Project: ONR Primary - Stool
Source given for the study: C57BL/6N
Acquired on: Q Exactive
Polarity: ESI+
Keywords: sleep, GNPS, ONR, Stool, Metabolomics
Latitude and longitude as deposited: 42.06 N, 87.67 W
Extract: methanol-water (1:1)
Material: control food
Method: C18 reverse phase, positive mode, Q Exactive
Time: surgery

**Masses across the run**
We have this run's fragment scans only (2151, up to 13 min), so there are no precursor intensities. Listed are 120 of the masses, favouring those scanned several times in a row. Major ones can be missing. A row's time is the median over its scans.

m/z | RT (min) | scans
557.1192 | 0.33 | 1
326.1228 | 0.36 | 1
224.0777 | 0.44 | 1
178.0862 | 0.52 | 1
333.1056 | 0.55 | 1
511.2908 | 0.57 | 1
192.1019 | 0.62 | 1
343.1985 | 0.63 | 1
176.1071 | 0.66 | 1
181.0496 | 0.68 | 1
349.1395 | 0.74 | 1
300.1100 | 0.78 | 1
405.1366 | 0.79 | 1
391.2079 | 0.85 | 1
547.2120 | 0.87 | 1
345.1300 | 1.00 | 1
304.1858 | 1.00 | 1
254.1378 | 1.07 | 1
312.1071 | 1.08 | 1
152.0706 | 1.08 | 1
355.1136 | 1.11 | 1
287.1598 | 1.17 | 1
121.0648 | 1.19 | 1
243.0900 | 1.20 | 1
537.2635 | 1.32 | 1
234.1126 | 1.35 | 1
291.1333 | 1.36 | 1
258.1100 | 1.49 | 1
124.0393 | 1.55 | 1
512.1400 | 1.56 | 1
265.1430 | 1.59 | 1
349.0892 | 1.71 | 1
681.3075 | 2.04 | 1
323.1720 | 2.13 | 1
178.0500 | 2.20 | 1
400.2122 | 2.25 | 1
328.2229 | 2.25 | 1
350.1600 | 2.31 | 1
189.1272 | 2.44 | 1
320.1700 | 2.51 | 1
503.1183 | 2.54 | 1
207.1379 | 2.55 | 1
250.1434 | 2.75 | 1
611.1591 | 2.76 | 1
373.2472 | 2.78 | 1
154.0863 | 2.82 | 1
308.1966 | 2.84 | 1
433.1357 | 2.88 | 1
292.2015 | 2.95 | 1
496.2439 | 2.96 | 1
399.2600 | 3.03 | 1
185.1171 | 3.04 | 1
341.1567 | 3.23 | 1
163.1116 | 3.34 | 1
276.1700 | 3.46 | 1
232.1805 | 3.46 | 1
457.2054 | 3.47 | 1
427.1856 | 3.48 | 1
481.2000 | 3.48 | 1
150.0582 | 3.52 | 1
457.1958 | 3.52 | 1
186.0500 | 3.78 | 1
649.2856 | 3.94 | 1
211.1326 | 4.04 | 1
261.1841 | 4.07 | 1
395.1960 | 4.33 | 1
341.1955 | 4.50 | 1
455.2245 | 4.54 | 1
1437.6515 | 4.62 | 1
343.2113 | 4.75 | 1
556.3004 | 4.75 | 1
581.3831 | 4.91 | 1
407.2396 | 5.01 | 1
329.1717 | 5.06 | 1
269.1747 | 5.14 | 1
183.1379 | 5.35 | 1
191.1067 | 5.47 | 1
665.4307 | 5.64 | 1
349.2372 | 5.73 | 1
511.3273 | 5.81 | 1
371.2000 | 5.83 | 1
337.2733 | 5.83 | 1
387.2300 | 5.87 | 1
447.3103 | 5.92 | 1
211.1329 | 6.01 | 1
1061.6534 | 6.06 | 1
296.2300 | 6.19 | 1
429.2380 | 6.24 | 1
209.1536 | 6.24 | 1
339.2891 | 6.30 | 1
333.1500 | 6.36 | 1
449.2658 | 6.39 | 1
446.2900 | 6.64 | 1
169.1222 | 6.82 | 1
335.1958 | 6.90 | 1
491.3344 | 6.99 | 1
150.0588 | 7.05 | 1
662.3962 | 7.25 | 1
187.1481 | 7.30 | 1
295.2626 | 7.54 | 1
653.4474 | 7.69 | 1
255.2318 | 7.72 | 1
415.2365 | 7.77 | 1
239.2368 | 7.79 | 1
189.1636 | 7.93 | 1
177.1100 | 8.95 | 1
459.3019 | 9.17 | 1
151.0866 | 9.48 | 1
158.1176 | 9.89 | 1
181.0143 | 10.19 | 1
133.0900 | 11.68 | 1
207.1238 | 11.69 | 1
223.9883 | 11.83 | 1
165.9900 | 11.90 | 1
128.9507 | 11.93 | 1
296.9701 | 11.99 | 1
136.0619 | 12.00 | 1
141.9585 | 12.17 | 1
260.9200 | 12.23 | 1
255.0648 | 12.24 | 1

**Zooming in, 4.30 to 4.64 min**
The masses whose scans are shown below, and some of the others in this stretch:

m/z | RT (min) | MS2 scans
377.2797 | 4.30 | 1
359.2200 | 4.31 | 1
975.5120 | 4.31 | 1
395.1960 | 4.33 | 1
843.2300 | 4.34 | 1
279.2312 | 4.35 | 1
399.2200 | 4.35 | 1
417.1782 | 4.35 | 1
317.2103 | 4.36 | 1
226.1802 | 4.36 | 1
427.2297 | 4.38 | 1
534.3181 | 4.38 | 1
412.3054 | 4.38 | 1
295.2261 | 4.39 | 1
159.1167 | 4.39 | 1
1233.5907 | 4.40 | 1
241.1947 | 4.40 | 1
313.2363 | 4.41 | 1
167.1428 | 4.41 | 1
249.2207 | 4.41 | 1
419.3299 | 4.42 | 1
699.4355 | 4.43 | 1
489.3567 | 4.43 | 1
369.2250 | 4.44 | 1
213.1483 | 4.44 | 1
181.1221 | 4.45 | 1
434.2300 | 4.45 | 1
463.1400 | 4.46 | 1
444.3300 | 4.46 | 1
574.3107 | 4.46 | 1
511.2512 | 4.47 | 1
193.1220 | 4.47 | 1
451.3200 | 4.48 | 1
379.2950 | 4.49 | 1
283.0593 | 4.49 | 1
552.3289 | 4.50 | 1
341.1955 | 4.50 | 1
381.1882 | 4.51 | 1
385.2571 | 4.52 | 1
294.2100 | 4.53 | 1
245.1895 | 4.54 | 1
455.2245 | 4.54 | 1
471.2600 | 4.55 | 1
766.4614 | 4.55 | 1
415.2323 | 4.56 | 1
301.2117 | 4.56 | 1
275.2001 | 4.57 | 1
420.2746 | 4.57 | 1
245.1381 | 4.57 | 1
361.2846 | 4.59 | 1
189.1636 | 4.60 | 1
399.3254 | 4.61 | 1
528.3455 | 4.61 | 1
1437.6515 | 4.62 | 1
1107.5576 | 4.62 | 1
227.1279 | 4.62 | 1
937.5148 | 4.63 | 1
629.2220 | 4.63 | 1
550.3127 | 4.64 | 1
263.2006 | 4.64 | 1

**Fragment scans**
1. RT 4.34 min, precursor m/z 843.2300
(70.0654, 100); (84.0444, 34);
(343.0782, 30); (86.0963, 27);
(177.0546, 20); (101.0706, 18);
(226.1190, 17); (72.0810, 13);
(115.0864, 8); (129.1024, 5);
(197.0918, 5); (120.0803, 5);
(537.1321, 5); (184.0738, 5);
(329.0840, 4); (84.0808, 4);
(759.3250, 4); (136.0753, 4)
Low-mass fragments fit 129.1024 C6H13N2O+, 120.0803 C8H10N+, 115.0864 C5H11N2O+, 101.0706 C4H9N2O+, 86.0963 C5H12N+, 84.0444 C4H6NO+, 72.0810 C4H10N+, 70.0654 C4H8N+. Often a marker: 84.0444 (glutamate or glutamine fragment), 70.0654 (proline immonium); isomers are possible. No formula scored well. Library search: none.

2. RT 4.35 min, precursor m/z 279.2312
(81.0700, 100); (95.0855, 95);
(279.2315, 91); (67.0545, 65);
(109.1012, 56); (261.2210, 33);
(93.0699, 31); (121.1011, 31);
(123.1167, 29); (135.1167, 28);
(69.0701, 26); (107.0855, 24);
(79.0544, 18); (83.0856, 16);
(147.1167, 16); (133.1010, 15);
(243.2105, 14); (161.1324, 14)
Composition C18H31O2+; not identified further.
Peak formulas, by exact mass:
67.0545 C5H7+
69.0701 C5H9+
79.0544 C6H7+
81.0700 C6H9+ (loss of C12H22O2)
83.0856 C6H11+ (loss of C12H20O2)
93.0699 C7H9+ (loss of C11H22O2)
95.0855 C7H11+ (loss of C11H20O2)
107.0855 C8H11+ (loss of C10H20O2)
109.1012 C8H13+ (loss of C10H18O2)
121.1011 C9H13+ (loss of C9H18O2)
123.1167 C9H15+ (loss of C9H16O2)
133.1010 C10H13+ (loss of C8H18O2)
135.1167 C10H15+ (loss of C8H16O2)
147.1167 C11H15+ (loss of C7H16O2)
161.1324 C12H17+ (loss of C6H14O2)
243.2105 C18H27+ (loss of 2 H2O)
261.2210 C18H29O+ (loss of H2O)
279.2315 C18H31O2+ precursor

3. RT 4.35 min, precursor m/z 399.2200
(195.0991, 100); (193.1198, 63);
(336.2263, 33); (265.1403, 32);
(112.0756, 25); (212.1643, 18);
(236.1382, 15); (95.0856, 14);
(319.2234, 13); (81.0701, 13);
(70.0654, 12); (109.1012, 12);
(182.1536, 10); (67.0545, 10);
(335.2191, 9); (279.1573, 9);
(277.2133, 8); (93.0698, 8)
Low-mass fragments fit 112.0756 C6H10NO+, 109.1012 C8H13+, 95.0856 C7H11+, 93.0698 C7H9+, 81.0701 C6H9+, 70.0654 C4H8N+, 67.0545 C5H7+. No formula scored well. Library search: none.

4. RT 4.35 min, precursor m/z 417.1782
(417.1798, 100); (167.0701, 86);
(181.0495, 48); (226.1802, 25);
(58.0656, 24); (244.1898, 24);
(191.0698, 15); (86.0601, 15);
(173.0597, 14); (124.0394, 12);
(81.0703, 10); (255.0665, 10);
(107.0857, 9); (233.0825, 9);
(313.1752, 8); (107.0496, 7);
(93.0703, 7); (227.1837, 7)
Ion formula probably C23H26N2NaO4+. A better scan would help confirm this.
Peak formulas, by exact mass:
58.0656 C3H8N+
81.0703 C6H9+
86.0601 C4H8NO+
93.0703 C7H9+
107.0496 C7H7O+
107.0857 C8H11+
124.0394 C6H6NO2+
167.0701 C9H11O3+
173.0597 C11H9O2+
181.0495 C9H9O4+
191.0698 C11H11O3+
417.1798 C23H26N2NaO4+ precursor

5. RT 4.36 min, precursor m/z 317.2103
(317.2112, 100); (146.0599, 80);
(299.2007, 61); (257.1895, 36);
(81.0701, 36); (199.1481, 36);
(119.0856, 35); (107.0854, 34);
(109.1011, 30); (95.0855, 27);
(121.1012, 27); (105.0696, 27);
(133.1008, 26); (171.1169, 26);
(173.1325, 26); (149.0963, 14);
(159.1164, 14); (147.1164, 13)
Ion C20H29O3+, likely [M+H]+ of C20H28O3; structure open.
Possible structures for C20H28O3 [M+H]+ (probability):
0.40 hydroxyretinoate, CC(C=CC1=C(C)C(O)CCC1(C)C)=CC=CC(C)=CC(=O)O
0.03 18-hydroxyretinoate, CC(C=CC1=C(CO)CCCC1(C)C)=CC=CC(C)=CC(=O)O
0.57 none of these
Peak formulas, by exact mass:
81.0701 C6H9+
95.0855 C7H11+
105.0696 C8H9+
107.0854 C8H11+
109.1011 C8H13+
119.0856 C9H11+ (loss of C11H18O3)
121.1012 C9H13+ (loss of C11H16O3)
133.1008 C10H13+ (loss of C10H16O3)
147.1164 C11H15+ (loss of C9H14O3)
149.0963 C10H13O+ (loss of C10H16O2)
159.1164 C12H15+ (loss of C8H14O3)
171.1169 C13H15+ (loss of C7H14O3)
173.1325 C13H17+ (loss of C7H12O3)
199.1481 C15H19+ (loss of C5H10O3)
257.1895 C18H25O+ (loss of C2H4O2)
299.2007 C20H27O2+ (loss of H2O)
317.2112 C20H29O3+ precursor

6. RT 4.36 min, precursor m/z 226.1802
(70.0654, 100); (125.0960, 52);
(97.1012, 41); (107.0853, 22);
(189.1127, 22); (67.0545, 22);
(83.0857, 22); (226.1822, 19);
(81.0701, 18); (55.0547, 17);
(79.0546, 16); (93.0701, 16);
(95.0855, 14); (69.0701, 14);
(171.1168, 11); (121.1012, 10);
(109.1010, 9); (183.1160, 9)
Composition C13H24NO2+; not identified further.
Peak formulas, by exact mass:
55.0547 C4H7+ (loss of C9H17NO2)
67.0545 C5H7+ (loss of C8H17NO2)
69.0701 C5H9+ (loss of C8H15NO2)
70.0654 C4H8N+ (loss of C9H16O2)
79.0546 C6H7+ (loss of C7H17NO2)
81.0701 C6H9+ (loss of C7H15NO2)
83.0857 C6H11+ (loss of C7H13NO2)
93.0701 C7H9+ (loss of C6H15NO2)
95.0855 C7H11+ (loss of C6H13NO2)
97.1012 C7H13+ (loss of C6H11NO2)
107.0853 C8H11+ (loss of C5H13NO2)
109.1010 C8H13+ (loss of C5H11NO2)
121.1012 C9H13+ (loss of C4H11NO2)
125.0960 C8H13O+ (loss of C5H11NO)
226.1822 C13H24NO2+ precursor

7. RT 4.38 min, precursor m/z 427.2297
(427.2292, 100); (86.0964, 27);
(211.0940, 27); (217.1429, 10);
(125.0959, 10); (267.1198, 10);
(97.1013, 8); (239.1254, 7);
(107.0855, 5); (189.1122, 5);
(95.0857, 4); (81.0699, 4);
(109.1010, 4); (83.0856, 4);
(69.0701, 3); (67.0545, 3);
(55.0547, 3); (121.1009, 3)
Low-mass fragments fit 125.0959 C8H13O+, 121.1009 C9H13+, 109.1010 C8H13+, 107.0855 C8H11+, 97.1013 C7H13+, 95.0857 C7H11+, 86.0964 C5H12N+, 83.0856 C6H11+, 81.0699 C6H9+, 69.0701 C5H9+, 67.0545 C5H7+, 55.0547 C4H7+. Often a marker: 86.0964 (leucine or isoleucine immonium); isomers are possible. No formula scored well. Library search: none.

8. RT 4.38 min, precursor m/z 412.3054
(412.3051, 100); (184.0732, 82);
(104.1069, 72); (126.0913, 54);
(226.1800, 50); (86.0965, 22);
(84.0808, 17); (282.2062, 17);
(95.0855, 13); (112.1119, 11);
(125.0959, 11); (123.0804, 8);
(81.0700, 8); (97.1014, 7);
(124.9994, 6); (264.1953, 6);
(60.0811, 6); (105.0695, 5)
Low-mass fragments fit 126.0913 C7H12NO+, 125.0959 C8H13O+, 123.0804 C8H11O+, 112.1119 C7H14N+, 105.0695 C8H9+, 104.1069 C5H14NO+, 97.1014 C7H13+, 95.0855 C7H11+, 86.0965 C5H12N+, 84.0808 C5H10N+, 81.0700 C6H9+, 60.0811 C3H10N+. Often a marker: 104.1069 (choline), 84.0808 (lysine or pipecolate immonium); isomers are possible. No formula scored well. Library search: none.

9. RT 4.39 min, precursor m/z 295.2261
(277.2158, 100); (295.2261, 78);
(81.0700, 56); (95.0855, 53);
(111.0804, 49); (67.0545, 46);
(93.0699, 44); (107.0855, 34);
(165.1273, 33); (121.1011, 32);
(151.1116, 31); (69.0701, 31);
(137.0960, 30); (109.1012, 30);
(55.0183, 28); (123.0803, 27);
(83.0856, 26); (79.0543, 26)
Composition C18H31O3+; not identified further.
Peak formulas, by exact mass:
55.0183 C3H3O+
67.0545 C5H7+
69.0701 C5H9+
79.0543 C6H7+
81.0700 C6H9+
83.0856 C6H11+
93.0699 C7H9+
95.0855 C7H11+
107.0855 C8H11+ (loss of C10H20O3)
109.1012 C8H13+ (loss of C10H18O3)
111.0804 C7H11O+ (loss of C11H20O2)
121.1011 C9H13+ (loss of C9H18O3)
123.0803 C8H11O+ (loss of C10H20O2)
137.0960 C9H13O+ (loss of C9H18O2)
151.1116 C10H15O+ (loss of C8H16O2)
165.1273 C11H17O+ (loss of C7H14O2)
277.2158 C18H29O2+ (loss of H2O)
295.2261 C18H31O3+ precursor

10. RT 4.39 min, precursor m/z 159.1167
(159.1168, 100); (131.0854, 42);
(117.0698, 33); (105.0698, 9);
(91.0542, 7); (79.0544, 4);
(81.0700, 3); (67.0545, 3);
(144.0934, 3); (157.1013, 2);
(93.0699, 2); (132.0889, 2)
Composition C12H15+; not identified further.
Peak formulas, by exact mass:
67.0545 C5H7+ (loss of C7H8)
79.0544 C6H7+ (loss of C6H8)
81.0700 C6H9+ (loss of C6H6)
91.0542 C7H7+ (loss of C5H8)
93.0699 C7H9+ (loss of C5H6)
105.0698 C8H9+ (loss of C4H6)
117.0698 C9H9+ (loss of C3H6)
131.0854 C10H11+ (loss of C2H4)
159.1168 C12H15+ precursor

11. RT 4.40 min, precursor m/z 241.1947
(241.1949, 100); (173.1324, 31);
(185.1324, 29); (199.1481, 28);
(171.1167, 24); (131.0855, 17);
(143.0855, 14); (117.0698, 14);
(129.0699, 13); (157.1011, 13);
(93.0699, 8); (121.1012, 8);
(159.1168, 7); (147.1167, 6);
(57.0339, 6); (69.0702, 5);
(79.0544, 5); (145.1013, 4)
Composition C18H25+; not identified further.
Peak formulas, by exact mass:
69.0702 C5H9+ (loss of C13H16)
79.0544 C6H7+ (loss of C12H18)
93.0699 C7H9+ (loss of C11H16)
117.0698 C9H9+ (loss of C9H16)
121.1012 C9H13+ (loss of C9H12)
129.0699 C10H9+ (loss of C8H16)
131.0855 C10H11+ (loss of C8H14)
143.0855 C11H11+ (loss of C7H14)
145.1013 C11H13+ (loss of C7H12)
147.1167 C11H15+ (loss of C7H10)
157.1011 C12H13+ (loss of C6H12)
159.1168 C12H15+ (loss of C6H10)
171.1167 C13H15+ (loss of C5H10)
173.1324 C13H17+ (loss of C5H8)
185.1324 C14H17+ (loss of C4H8)
199.1481 C15H19+ (loss of C3H6)
241.1949 C18H25+ precursor

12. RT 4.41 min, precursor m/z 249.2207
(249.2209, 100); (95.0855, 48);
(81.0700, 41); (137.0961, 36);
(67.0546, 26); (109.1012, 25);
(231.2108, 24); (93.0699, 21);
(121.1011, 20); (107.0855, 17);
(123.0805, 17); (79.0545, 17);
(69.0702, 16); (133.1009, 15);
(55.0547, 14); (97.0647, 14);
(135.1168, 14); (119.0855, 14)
Composition C17H29O+; not identified further.
Peak formulas, by exact mass:
55.0547 C4H7+ (loss of C13H22O)
67.0546 C5H7+ (loss of C12H22O)
69.0702 C5H9+ (loss of C12H20O)
79.0545 C6H7+ (loss of C11H22O)
81.0700 C6H9+ (loss of C11H20O)
93.0699 C7H9+ (loss of C10H20O)
95.0855 C7H11+ (loss of C10H18O)
97.0647 C6H9O+ (loss of C11H20)
107.0855 C8H11+ (loss of C9H18O)
109.1012 C8H13+ (loss of C9H16O)
119.0855 C9H11+ (loss of C8H18O)
121.1011 C9H13+ (loss of C8H16O)
123.0805 C8H11O+ (loss of C9H18)
133.1009 C10H13+ (loss of C7H16O)
135.1168 C10H15+ (loss of C7H14O)
137.0961 C9H13O+ (loss of C8H16)
231.2108 C17H27+ (loss of H2O)
249.2209 C17H29O+ precursor

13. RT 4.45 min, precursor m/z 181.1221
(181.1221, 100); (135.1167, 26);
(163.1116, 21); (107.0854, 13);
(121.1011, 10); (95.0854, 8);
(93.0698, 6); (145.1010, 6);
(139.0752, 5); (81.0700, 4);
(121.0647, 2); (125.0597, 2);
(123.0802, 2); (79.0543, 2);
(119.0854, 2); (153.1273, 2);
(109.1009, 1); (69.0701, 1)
Level 2: Dihydroactinidiolide | C11H16O2 | [M+H]+ | CC1(C)CCCC2(C)OC(=O)C=C12.
Peak formulas, by exact mass:
69.0701 C5H9+ (loss of C6H8O2)
79.0543 C6H7+ (loss of C5H10O2)
81.0700 C6H9+ (loss of C5H8O2)
93.0698 C7H9+ (loss of C4H8O2)
95.0854 C7H11+ (loss of C4H6O2)
107.0854 C8H11+ (loss of C3H6O2)
109.1009 C8H13+ (loss of C3H4O2)
119.0854 C9H11+ (loss of C2H6O2)
121.0647 C8H9O+ (loss of C3H8O)
121.1011 C9H13+ (loss of C2H4O2)
123.0802 C8H11O+ (loss of C3H6O)
125.0597 C7H9O2+ (loss of C4H8)
135.1167 C10H15+ (loss of CH2O2)
139.0752 C8H11O2+ (loss of C3H6)
145.1010 C11H13+ (loss of 2 H2O)
153.1273 C10H17O+ (loss of CO)
163.1116 C11H15O+ (loss of H2O)
181.1221 C11H17O2+ precursor

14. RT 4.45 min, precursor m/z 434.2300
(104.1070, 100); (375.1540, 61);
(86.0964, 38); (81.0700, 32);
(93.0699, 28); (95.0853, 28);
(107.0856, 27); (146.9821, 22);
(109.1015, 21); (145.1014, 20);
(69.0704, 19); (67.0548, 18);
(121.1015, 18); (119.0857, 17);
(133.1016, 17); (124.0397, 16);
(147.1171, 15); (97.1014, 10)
Low-mass fragments fit 147.1171 C11H15+, 145.1014 C11H13+, 133.1016 C10H13+, 124.0397 C6H6NO2+, 121.1015 C9H13+, 119.0857 C9H11+, 109.1015 C8H13+, 107.0856 C8H11+, 104.1070 C5H14NO+, 97.1014 C7H13+, 95.0853 C7H11+, 93.0699 C7H9+, 86.0964 C5H12N+, 81.0700 C6H9+, 69.0704 C5H9+, 67.0548 C5H7+. Often a marker: 104.1070 (choline), 86.0964 (leucine or isoleucine immonium); isomers are possible. No formula scored well. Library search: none.

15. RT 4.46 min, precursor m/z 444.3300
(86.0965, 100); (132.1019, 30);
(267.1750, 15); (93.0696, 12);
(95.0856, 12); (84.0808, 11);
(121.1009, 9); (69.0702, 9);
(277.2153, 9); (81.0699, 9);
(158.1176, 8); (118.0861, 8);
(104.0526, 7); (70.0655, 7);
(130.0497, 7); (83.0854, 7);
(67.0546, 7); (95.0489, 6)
Low-mass fragments fit 158.1176 C8H16NO2+, 132.1019 C6H14NO2+, 130.0497 C5H8NO3+, 121.1009 C9H13+, 118.0861 C5H12NO2+, 95.0856 C7H11+, 95.0489 C6H7O+, 93.0696 C7H9+, 86.0965 C5H12N+, 84.0808 C5H10N+, 83.0854 C6H11+, 81.0699 C6H9+, 70.0655 C4H8N+, 69.0702 C5H9+, 67.0546 C5H7+. Often a marker: 86.0965 (leucine or isoleucine immonium); isomers are possible. Candidate ion formulas, none certain: C24H46NO6+, score 0.14. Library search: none.

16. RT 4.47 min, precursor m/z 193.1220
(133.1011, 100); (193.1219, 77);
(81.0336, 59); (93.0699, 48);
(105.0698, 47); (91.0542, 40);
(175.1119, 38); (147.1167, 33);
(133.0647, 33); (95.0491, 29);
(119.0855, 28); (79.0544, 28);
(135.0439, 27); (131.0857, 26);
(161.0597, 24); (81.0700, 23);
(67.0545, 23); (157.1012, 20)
Composition C12H17O2+; not identified further.
Peak formulas, by exact mass:
67.0545 C5H7+ (loss of C7H10O2)
79.0544 C6H7+ (loss of C6H10O2)
81.0336 C5H5O+ (loss of C7H12O)
81.0700 C6H9+ (loss of C6H8O2)
91.0542 C7H7+ (loss of C5H10O2)
93.0699 C7H9+ (loss of C5H8O2)
95.0491 C6H7O+ (loss of C6H10O)
105.0698 C8H9+ (loss of C4H8O2)
119.0855 C9H11+ (loss of C3H6O2)
131.0857 C10H11+ (loss of C2H6O2)
133.0647 C9H9O+ (loss of C3H8O)
133.1011 C10H13+ (loss of C2H4O2)
135.0439 C8H7O2+ (loss of C4H10)
147.1167 C11H15+ (loss of CH2O2)
157.1012 C12H13+ (loss of 2 H2O)
175.1119 C12H15O+ (loss of H2O)
193.1219 C12H17O2+ precursor

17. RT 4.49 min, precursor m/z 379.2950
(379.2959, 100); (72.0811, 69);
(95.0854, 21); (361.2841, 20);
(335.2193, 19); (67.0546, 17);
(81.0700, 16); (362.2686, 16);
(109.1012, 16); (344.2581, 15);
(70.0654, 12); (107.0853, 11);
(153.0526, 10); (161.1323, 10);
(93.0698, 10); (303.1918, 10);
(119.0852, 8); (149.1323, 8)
Ion C22H39N2O3+, likely [M+H]+ of C22H38N2O3; structure open.
Peak formulas, by exact mass:
67.0546 C5H7+
70.0654 C4H8N+
72.0811 C4H10N+
81.0700 C6H9+
93.0698 C7H9+
95.0854 C7H11+
107.0853 C8H11+
109.1012 C8H13+
119.0852 C9H11+
149.1323 C11H17+
161.1323 C12H17+
344.2581 C22H34NO2+ (loss of H2O + NH3)
361.2841 C22H37N2O2+ (loss of H2O)
362.2686 C22H36NO3+ (loss of NH3)
379.2959 C22H39N2O3+ precursor

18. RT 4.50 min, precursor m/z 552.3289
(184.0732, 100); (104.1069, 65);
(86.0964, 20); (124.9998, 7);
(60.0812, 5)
Tentatively the lipid LPC 18:2;O2 (C26H50NO9P, [M+H]+).
Peak formulas, by exact mass:
60.0812 C3H10N+
86.0964 C5H12N+
104.1069 C5H14NO+
124.9998 C2H6O4P+
184.0732 C5H15NO4P+

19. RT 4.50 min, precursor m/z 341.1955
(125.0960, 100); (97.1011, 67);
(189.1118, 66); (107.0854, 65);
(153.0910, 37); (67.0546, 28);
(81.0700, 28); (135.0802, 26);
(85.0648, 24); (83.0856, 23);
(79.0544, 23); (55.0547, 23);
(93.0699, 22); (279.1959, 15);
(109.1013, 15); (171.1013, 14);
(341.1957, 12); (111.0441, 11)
Composition C18H29O6+; not identified further.
Peak formulas, by exact mass:
55.0547 C4H7+
67.0546 C5H7+
79.0544 C6H7+
81.0700 C6H9+
83.0856 C6H11+
85.0648 C5H9O+
93.0699 C7H9+
97.1011 C7H13+
107.0854 C8H11+
109.1013 C8H13+
111.0441 C6H7O2+
125.0960 C8H13O+
135.0802 C9H11O+
153.0910 C9H13O2+ (loss of C9H16O4)
171.1013 C9H15O3+ (loss of C9H14O3)
189.1118 C9H17O4+ (loss of C9H12O2)
279.1959 C17H27O3+ (loss of CH2O3)
341.1957 C18H29O6+ precursor

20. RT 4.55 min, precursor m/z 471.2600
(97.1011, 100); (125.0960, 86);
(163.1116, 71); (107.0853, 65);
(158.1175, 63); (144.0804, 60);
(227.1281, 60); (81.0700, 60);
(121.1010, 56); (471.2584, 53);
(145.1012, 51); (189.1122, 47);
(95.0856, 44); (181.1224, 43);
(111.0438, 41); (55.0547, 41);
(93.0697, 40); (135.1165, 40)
Low-mass fragments fit 163.1116 C11H15O+, 158.1175 C8H16NO2+, 145.1012 C11H13+, 144.0804 C10H10N+, 135.1165 C10H15+, 125.0960 C8H13O+, 121.1010 C9H13+, 111.0438 C6H7O2+, 107.0853 C8H11+, 97.1011 C7H13+, 95.0856 C7H11+, 93.0697 C7H9+, 81.0700 C6H9+, 55.0547 C4H7+. Candidate ion formulas, none certain: C25H35N4O5+, score 0.32. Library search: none.

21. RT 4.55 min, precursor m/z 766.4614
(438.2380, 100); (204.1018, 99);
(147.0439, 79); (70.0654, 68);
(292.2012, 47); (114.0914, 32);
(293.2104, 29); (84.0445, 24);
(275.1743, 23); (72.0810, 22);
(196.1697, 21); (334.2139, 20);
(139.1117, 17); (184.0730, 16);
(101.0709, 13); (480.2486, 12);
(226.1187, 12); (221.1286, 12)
Low-mass fragments fit 139.1117 C9H15O+, 114.0914 C6H12NO+, 101.0709 C4H9N2O+, 84.0445 C4H6NO+, 72.0810 C4H10N+, 70.0654 C4H8N+. Often a marker: 84.0445 (glutamate or glutamine fragment), 70.0654 (proline immonium); isomers are possible. No formula scored well. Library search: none.

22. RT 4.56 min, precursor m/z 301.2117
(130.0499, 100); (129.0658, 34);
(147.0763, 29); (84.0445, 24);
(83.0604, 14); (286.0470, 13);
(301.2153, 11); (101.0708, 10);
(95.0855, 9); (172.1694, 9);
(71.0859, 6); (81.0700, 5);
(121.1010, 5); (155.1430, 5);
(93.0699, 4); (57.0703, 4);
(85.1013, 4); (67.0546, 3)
C15H28N2O4, seen as [M+H]+. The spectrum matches Gln-C10:0, CCCCCCCCCC(=O)NC(CCC(N)=O)C(=O)O (MSI level 2).
Peak formulas, by exact mass:
57.0703 C4H9+ from *CCCC
67.0546 C5H7+
71.0859 C5H11+ from *CCCCC
81.0700 C6H9+
83.0604 C4H7N2+
84.0445 C4H6NO+
85.1013 C6H13+ from *CCCCCC
95.0855 C7H11+
101.0708 C4H9N2O+
129.0658 C5H9N2O2+ (loss of C10H20O2)
130.0499 C5H8NO3+ from *C(CCC(N)=O)C(=O)O
147.0763 C5H11N2O3+ from *NC(CCC(N)=O)C(=O)O
155.1430 C10H19O+ from *C(=O)CCCCCCCCC
172.1694 C10H22NO+ from *NC(=O)CCCCCCCCC
301.2153 C15H29N2O4+ precursor

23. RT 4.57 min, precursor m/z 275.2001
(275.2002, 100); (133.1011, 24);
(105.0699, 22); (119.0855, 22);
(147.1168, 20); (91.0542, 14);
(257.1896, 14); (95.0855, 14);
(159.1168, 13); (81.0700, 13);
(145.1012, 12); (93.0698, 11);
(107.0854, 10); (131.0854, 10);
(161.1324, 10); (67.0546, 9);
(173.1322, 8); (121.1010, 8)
Composition C18H27O2+; not identified further. Likely class: Fatty Acyls.
Peak formulas, by exact mass:
67.0546 C5H7+
81.0700 C6H9+ (loss of C12H18O2)
91.0542 C7H7+ (loss of C11H20O2)
93.0698 C7H9+ (loss of C11H18O2)
95.0855 C7H11+ (loss of C11H16O2)
105.0699 C8H9+ (loss of C10H18O2)
107.0854 C8H11+ (loss of C10H16O2)
119.0855 C9H11+ (loss of C9H16O2)
121.1010 C9H13+ (loss of C9H14O2)
131.0854 C10H11+ (loss of C8H16O2)
133.1011 C10H13+ (loss of C8H14O2)
145.1012 C11H13+ (loss of C7H14O2)
147.1168 C11H15+ (loss of C7H12O2)
159.1168 C12H15+ (loss of C6H12O2)
161.1324 C12H17+ (loss of C6H10O2)
173.1322 C13H17+ (loss of C5H10O2)
257.1896 C18H25O+ (loss of H2O)
275.2002 C18H27O2+ precursor

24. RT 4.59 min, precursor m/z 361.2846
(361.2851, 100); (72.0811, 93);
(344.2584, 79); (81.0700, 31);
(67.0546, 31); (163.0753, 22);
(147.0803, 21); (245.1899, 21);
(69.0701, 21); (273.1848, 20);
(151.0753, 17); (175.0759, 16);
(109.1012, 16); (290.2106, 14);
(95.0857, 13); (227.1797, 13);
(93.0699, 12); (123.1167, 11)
Composition C22H37N2O2+; not identified further.
Peak formulas, by exact mass:
67.0546 C5H7+
69.0701 C5H9+
72.0811 C4H10N+
81.0700 C6H9+
93.0699 C7H9+
95.0857 C7H11+
109.1012 C8H13+
123.1167 C9H15+
147.0803 C10H11O+
151.0753 C9H11O2+
163.0753 C10H11O2+ (loss of C12H26N2)
175.0759 C11H11O2+ (loss of C11H26N2)
227.1797 C17H23+ (loss of C5H14N2O2)
245.1899 C17H25O+ (loss of C5H12N2O)
273.1848 C18H25O2+ (loss of C4H12N2)
290.2106 C18H28NO2+ (loss of C4H9N)
344.2584 C22H34NO2+ (loss of NH3)
361.2851 C22H37N2O2+ precursor

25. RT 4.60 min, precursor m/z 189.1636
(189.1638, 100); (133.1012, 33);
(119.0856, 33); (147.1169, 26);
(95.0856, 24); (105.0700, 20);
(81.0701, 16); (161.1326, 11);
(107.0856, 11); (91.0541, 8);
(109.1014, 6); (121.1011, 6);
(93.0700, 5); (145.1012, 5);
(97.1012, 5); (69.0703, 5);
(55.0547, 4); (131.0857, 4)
Composition C14H21+; not identified further.
Peak formulas, by exact mass:
55.0547 C4H7+ (loss of C10H14)
69.0703 C5H9+ (loss of C9H12)
81.0701 C6H9+ (loss of C8H12)
91.0541 C7H7+ (loss of C7H14)
93.0700 C7H9+ (loss of C7H12)
95.0856 C7H11+ (loss of C7H10)
97.1012 C7H13+ (loss of C7H8)
105.0700 C8H9+ (loss of C6H12)
107.0856 C8H11+ (loss of C6H10)
109.1014 C8H13+ (loss of C6H8)
119.0856 C9H11+ (loss of C5H10)
121.1011 C9H13+ (loss of C5H8)
131.0857 C10H11+ (loss of C4H10)
133.1012 C10H13+ (loss of C4H8)
145.1012 C11H13+ (loss of C3H8)
147.1169 C11H15+ (loss of C3H6)
161.1326 C12H17+ (loss of C2H4)
189.1638 C14H21+ precursor

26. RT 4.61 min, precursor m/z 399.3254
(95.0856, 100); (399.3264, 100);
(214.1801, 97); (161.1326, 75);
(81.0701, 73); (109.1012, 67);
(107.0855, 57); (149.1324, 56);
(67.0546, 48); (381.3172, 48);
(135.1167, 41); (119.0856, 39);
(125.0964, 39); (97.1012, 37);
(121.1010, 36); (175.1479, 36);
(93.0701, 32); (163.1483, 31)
Composition C27H43O2+; not identified further.
Possible structures for C27H42O2 [M+H]+ (probability):
0.07 24-keto-25dehydrocholesterol, C=C(C)C(=O)CCC(C)C1CCC2C3CC=C4CC(O)CCC4(C)C3CCC12C
0.06 C=C(C)C(=O)C(=O)CC(C)C1CCC2C3CCC4CCCCC4(C)C3CCC12C
0.04 CC(CC#CC(C)(C)O)C1CCC2C3CC=C4CC(O)CCC4(C)C3CCC12C
0.03 C=C(C)C(=O)CCC(C)C1CCC2C3C(=O)CC4CCCCC4(C)C3CCC12C
0.80 none of these
Peak formulas, by exact mass:
67.0546 C5H7+
81.0701 C6H9+
93.0701 C7H9+
95.0856 C7H11+
97.1012 C7H13+
107.0855 C8H11+
109.1012 C8H13+
119.0856 C9H11+
121.1010 C9H13+
125.0964 C8H13O+
135.1167 C10H15+
149.1324 C11H17+
161.1326 C12H17+
163.1483 C12H19+
175.1479 C13H19+
399.3264 C27H43O2+ precursor

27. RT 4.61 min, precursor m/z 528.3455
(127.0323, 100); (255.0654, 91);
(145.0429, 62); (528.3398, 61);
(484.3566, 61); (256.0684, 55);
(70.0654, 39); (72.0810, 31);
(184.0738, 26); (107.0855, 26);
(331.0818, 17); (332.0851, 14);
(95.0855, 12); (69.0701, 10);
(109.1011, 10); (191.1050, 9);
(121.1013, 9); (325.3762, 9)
Neutral losses: CO2 to 484.3566. Low-mass fragments fit 121.1013 C9H13+, 109.1011 C8H13+, 107.0855 C8H11+, 95.0855 C7H11+, 72.0810 C4H10N+, 70.0654 C4H8N+, 69.0701 C5H9+. Often a marker: 70.0654 (proline immonium); isomers are possible. No formula scored well. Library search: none.

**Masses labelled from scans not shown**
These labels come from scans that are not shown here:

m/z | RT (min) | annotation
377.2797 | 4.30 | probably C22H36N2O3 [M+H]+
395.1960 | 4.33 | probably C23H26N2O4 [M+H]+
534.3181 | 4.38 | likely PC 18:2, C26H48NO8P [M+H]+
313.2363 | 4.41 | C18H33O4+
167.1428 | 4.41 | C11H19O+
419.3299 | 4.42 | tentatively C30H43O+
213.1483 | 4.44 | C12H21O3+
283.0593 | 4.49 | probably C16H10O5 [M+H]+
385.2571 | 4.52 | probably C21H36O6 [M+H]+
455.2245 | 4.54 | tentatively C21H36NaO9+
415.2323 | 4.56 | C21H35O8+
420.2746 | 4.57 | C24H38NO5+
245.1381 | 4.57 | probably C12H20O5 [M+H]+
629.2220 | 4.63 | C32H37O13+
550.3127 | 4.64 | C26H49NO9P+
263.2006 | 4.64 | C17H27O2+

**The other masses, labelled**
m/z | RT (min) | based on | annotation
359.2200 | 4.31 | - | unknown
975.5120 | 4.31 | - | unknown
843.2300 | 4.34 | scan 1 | unknown
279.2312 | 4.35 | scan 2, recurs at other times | C18H31O2+ (perhaps background, or a peak's tail)
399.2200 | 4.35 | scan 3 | unknown
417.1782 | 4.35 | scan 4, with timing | probably [M+Na]+ of the molecule that gives 395.1960 (C23H26N2O4)
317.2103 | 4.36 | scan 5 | probably C20H28O3 [M+H]+
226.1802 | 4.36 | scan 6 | C13H24NO2+
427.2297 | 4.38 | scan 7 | unknown
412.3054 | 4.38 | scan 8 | unknown
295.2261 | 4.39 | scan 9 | C18H31O3+
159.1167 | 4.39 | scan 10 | C12H15+
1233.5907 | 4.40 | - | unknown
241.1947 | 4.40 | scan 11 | C18H25+
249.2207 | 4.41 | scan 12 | C17H29O+
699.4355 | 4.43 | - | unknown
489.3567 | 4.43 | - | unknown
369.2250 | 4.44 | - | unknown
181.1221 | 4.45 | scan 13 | putatively Dihydroactinidiolide, C11H16O2 [M+H]+
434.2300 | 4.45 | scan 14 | unknown
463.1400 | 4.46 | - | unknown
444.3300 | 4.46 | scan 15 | unknown
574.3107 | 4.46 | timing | probably [M+Na]+ of the molecule that gives 552.3289 (tentatively LPC 18:2;O2)
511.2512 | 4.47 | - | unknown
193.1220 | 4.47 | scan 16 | C12H17O2+
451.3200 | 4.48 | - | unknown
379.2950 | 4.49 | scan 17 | probably C22H38N2O3 [M+H]+
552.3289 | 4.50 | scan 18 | tentatively LPC 18:2;O2, C26H50NO9P [M+H]+
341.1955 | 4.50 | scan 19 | C18H29O6+
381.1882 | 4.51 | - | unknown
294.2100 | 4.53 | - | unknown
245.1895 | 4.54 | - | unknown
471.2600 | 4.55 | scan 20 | unknown
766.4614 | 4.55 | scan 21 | unknown
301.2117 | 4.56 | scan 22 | putatively Gln-C10:0, C15H28N2O4 [M+H]+
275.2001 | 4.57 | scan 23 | C18H27O2+
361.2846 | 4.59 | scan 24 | C22H37N2O2+
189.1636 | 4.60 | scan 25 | C14H21+
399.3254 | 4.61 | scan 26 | C27H43O2+
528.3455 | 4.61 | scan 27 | unknown
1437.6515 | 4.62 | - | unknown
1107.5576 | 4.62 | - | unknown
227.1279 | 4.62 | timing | probably [M+H-H2O]+ of the molecule that gives 245.1381 (C12H20O5)
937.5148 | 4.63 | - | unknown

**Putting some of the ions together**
- At 4.33 min, 2 masses probably come from one molecule, C23H26N2O4: 395.1960 [M+H]+ and 417.1782 [M+Na]+.
- At 4.50 min, 2 masses probably come from one molecule, tentatively LPC 18:2;O2 (C26H50NO9P): 552.3289 [M+H]+ and 574.3107 [M+Na]+.
- At 4.57 min, 2 masses probably come from one molecule, C12H20O5: 245.1381 [M+H]+ and 227.1279 [M+H-H2O]+.